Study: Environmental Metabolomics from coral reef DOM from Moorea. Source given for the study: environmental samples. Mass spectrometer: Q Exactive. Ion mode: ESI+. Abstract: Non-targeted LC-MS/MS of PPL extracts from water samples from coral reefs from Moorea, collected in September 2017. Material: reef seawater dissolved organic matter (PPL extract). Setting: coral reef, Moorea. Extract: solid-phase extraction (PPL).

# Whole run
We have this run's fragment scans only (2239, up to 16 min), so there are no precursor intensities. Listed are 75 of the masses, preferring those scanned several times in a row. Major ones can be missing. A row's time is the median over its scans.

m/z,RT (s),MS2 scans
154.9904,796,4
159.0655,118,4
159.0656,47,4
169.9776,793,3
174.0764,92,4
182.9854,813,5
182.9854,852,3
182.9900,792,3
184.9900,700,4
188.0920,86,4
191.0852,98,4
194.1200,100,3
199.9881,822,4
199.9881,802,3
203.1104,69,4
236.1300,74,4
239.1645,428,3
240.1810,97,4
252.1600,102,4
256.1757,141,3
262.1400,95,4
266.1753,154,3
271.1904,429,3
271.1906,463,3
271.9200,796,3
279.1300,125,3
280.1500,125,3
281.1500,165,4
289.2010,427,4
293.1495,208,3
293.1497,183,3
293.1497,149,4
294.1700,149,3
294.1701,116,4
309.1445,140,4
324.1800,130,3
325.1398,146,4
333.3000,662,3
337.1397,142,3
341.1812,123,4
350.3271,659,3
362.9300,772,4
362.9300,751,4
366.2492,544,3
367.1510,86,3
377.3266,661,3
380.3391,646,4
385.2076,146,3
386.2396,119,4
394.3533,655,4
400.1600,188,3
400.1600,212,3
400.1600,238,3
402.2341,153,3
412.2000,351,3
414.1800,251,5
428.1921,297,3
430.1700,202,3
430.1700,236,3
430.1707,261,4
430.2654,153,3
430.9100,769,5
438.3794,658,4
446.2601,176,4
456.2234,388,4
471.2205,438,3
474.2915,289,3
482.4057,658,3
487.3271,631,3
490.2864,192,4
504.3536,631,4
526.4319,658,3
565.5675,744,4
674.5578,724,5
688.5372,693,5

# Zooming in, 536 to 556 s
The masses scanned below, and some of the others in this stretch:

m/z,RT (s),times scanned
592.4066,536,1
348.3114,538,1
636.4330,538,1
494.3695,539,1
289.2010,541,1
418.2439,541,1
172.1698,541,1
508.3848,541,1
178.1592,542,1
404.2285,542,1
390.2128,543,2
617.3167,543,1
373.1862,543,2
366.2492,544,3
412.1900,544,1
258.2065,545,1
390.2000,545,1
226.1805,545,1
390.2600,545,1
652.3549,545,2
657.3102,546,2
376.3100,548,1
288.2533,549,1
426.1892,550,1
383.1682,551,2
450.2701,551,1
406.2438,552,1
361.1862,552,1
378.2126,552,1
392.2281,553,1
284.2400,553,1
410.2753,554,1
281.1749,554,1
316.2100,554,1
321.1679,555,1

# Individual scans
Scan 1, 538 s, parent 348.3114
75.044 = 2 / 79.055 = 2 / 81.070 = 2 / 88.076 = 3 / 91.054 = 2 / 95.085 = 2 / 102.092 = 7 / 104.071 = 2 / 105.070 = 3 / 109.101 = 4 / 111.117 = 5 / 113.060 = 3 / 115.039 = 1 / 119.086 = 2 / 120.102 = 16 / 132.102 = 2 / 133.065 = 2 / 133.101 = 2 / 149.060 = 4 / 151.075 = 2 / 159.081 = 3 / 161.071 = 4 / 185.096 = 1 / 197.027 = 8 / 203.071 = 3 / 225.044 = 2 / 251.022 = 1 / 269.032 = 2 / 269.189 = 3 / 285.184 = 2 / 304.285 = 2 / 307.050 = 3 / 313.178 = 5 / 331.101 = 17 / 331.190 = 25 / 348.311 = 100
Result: Likely formula C19H42NO4 ([M]+, ion C19H42NO4+).

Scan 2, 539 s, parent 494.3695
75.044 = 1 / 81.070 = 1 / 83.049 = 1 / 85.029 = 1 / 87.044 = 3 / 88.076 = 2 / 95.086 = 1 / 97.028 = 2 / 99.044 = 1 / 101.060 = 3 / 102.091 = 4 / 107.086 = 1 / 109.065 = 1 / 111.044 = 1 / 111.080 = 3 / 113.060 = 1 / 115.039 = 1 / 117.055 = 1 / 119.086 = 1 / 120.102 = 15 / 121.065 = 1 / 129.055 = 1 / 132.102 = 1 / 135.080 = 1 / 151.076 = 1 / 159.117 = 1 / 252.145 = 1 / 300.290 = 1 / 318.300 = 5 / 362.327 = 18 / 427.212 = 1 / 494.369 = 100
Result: Precursor loses C5H8O4 to 362.327. Small ions: 120.102 C5H14NO2+, 111.080 C7H11O+, 102.091 C5H12NO+, 101.060 C5H9O2+, 87.044 C4H7O2+. Candidate ion formulas, none certain: C25H52NO8+, score 0.83.

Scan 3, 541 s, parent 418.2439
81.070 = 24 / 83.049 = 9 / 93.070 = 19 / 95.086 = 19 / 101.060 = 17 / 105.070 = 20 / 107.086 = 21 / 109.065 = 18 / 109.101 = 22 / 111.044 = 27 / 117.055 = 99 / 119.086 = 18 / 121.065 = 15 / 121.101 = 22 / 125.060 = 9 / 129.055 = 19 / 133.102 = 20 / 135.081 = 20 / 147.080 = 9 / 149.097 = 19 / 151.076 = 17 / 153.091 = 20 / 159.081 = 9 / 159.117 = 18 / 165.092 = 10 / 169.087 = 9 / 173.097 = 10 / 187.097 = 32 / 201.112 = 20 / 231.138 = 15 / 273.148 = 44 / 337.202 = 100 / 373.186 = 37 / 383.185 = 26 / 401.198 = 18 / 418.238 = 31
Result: Precursor loses C2H7N to 373.186. Likely formula C20H32O8 ([M+NH4]+, ion C20H36NO8+). This scan alone may not settle the call.

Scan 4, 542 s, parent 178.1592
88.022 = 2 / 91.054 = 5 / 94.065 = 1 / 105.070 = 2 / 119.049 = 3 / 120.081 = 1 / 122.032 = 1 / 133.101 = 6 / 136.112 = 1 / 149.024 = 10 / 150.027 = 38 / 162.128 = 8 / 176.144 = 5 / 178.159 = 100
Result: Precursor loses C2H7N to 133.101. Composition C12H20N+; not identified further.

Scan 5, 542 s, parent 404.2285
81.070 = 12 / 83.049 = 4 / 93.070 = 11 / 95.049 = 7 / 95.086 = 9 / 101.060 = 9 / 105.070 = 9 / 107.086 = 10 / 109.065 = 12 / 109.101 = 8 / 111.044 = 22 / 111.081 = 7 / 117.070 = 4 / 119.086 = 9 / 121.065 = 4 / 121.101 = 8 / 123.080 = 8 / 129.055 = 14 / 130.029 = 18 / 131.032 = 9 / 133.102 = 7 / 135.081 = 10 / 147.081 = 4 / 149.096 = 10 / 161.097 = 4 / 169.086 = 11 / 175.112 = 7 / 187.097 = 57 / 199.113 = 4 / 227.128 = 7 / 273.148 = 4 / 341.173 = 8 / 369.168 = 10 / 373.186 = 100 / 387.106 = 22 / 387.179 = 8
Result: Precursor loses CH5N to 373.186. Best ion formula, uncertain: C19H34NO8+.

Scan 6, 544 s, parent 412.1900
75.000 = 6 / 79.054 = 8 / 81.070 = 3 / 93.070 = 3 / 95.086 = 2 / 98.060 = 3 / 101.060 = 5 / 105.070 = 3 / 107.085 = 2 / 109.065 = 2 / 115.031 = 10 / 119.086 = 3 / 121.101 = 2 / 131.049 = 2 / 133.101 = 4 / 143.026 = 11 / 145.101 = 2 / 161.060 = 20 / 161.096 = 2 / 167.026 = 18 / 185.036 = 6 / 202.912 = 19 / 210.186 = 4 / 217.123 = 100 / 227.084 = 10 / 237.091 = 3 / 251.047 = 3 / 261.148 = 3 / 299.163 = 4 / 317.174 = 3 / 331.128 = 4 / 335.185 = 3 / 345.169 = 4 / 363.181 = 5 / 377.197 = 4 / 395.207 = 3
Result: Likely formula C21H27ClO5 ([M+NH4]+, ion C21H31ClNO5+).

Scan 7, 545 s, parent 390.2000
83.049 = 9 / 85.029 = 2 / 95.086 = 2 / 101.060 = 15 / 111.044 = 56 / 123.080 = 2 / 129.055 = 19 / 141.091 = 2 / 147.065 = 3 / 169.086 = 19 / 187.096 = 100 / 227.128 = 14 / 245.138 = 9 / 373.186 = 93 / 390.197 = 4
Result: Best ion formula, uncertain: C22H29O6+. The selected precursor is its M+1 isotope peak.

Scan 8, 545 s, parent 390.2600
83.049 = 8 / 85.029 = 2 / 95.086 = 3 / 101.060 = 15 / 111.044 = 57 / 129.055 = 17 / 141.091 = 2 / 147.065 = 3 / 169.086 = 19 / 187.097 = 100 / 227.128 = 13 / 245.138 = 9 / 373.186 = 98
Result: Small ions: 129.055 C6H9O3+, 111.044 C6H7O2+, 101.060 C5H9O2+, 83.049 C5H7O+.

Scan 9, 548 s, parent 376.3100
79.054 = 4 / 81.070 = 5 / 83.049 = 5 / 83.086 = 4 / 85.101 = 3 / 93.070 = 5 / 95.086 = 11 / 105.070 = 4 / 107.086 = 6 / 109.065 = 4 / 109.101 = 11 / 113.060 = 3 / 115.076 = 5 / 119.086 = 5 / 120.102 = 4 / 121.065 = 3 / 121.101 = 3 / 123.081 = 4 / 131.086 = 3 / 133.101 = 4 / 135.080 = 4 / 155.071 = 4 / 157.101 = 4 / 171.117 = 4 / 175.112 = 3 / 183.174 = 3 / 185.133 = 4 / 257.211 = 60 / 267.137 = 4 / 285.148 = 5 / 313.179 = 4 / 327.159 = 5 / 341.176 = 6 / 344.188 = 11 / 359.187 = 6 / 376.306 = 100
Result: Small ions: 119.086 C9H11+, 109.101 C8H13+, 107.086 C8H11+, 95.086 C7H11+, 81.070 C6H9+.

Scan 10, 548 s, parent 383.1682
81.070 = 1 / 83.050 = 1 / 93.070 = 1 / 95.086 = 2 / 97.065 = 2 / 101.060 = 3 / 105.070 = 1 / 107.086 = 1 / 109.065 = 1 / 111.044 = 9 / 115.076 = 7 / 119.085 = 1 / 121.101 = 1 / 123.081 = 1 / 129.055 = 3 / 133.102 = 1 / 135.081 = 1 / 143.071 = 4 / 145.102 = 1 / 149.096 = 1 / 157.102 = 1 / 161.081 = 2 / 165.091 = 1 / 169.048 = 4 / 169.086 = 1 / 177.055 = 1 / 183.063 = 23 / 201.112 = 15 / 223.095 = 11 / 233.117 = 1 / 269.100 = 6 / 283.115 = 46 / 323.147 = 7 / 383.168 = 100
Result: Precursor loses C2H4O2 to 323.147. Best ion formula, uncertain: C17H28NaO8+.

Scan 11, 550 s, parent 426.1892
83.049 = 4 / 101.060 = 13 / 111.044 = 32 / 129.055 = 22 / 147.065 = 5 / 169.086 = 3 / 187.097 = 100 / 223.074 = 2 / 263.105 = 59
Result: Likely formula C18H29ClO8 ([M+NH4]+, ion C18H33ClNO8+). Another ion of the same compound would help confirm this.

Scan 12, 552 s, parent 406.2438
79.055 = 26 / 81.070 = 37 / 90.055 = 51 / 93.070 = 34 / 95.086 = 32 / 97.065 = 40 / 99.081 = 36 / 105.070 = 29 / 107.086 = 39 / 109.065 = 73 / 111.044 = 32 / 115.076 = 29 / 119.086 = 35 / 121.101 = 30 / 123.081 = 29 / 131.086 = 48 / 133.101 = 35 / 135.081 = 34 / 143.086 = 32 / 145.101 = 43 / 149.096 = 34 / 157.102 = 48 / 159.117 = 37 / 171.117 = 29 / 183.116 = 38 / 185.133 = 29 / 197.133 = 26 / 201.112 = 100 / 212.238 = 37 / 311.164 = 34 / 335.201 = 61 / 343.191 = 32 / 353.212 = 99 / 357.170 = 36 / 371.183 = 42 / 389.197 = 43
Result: Composition C19H36NO8+; not identified further. This scan alone may not settle the call.

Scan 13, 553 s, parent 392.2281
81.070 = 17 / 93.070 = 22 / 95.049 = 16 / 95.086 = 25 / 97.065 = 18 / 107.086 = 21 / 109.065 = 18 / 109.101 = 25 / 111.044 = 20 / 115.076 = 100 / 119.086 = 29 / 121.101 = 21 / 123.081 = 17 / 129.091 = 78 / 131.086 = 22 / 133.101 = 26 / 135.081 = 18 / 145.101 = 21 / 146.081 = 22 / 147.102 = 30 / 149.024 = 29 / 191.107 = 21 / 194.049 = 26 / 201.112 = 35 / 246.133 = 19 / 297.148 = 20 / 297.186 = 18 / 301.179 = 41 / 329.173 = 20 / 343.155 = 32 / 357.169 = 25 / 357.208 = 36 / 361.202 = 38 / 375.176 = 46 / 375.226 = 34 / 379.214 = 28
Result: Best ion formula, uncertain: C18H34NO8+.

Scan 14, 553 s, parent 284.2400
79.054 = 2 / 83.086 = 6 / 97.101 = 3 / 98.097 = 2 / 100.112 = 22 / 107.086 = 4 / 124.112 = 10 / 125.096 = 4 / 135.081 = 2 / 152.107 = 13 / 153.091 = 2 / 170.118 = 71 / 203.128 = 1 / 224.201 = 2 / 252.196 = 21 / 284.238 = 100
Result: Small ions: 124.112 C8H14N+, 100.112 C6H14N+, 83.086 C6H11+.

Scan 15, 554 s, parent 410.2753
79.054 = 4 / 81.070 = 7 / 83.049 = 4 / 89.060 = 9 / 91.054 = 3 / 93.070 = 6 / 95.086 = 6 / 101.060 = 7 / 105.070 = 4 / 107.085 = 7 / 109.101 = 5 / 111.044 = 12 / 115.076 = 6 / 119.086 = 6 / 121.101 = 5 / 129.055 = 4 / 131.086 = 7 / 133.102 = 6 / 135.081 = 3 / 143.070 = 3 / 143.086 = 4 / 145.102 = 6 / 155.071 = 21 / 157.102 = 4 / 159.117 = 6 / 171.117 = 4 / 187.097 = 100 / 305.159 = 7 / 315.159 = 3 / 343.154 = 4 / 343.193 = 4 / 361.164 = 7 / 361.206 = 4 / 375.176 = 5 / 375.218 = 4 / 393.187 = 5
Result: Tentatively CCCCCOCCOCCOCCOCCOC(=O)CCCCC(=O)O or a related isomer (C19H36O8, [M+NH4]+).

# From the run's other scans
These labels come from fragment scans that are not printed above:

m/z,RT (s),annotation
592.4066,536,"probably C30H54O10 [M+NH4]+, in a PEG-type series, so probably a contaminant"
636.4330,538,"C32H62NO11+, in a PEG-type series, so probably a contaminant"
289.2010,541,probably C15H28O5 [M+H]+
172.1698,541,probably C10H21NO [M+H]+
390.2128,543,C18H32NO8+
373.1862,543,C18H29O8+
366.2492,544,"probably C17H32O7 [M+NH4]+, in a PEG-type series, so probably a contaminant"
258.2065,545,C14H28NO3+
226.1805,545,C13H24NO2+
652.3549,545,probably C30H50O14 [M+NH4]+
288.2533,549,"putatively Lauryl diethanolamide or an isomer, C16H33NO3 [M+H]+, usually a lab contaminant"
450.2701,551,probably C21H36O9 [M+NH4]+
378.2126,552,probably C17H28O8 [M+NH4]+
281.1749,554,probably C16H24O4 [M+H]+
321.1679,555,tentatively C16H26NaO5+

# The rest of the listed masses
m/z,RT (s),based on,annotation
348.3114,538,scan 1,probably C19H42NO4 [M]+
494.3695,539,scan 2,no label
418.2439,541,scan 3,probably C20H32O8 [M+NH4]+
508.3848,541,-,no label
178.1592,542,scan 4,probably C12H20N+
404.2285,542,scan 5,tentatively C19H34NO8+
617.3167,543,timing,probably [M+H-H2O]+ of the molecule that gives 652.3549 (C30H50O14)
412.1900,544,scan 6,probably C21H27ClO5 [M+NH4]+
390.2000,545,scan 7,perhaps an isotope peak of C22H29O6+
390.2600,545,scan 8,no label
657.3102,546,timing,probably [M+Na]+ of the molecule that gives 652.3549 (C30H50O14)
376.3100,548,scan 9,no label
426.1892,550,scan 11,probably C18H29ClO8 [M+NH4]+
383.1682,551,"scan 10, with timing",probably [M+Na]+ of the molecule that gives 378.2126 (C17H28O8)
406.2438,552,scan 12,probably C19H36NO8+
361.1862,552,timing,probably [M+H]+ of the molecule that gives 378.2126 (C17H28O8)
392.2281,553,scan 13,tentatively C18H34NO8+
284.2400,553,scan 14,no label
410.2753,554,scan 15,"tentatively CCCCCOCCOCCOCCOCCOC(=O)CCCCC(=O)O or an isomer, C19H36O8 [M+NH4]+, usually a lab contaminant"
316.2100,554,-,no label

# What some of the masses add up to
- At 545 s, 3 masses probably come from one molecule, C30H50O14: 652.3549 [M+NH4]+, 657.3102 [M+Na]+ and 617.3167 [M+H-H2O]+.
- At 552 s, 3 masses probably come from one molecule, C17H28O8: 378.2126 [M+NH4]+, 361.1862 [M+H]+ and 383.1682 [M+Na]+.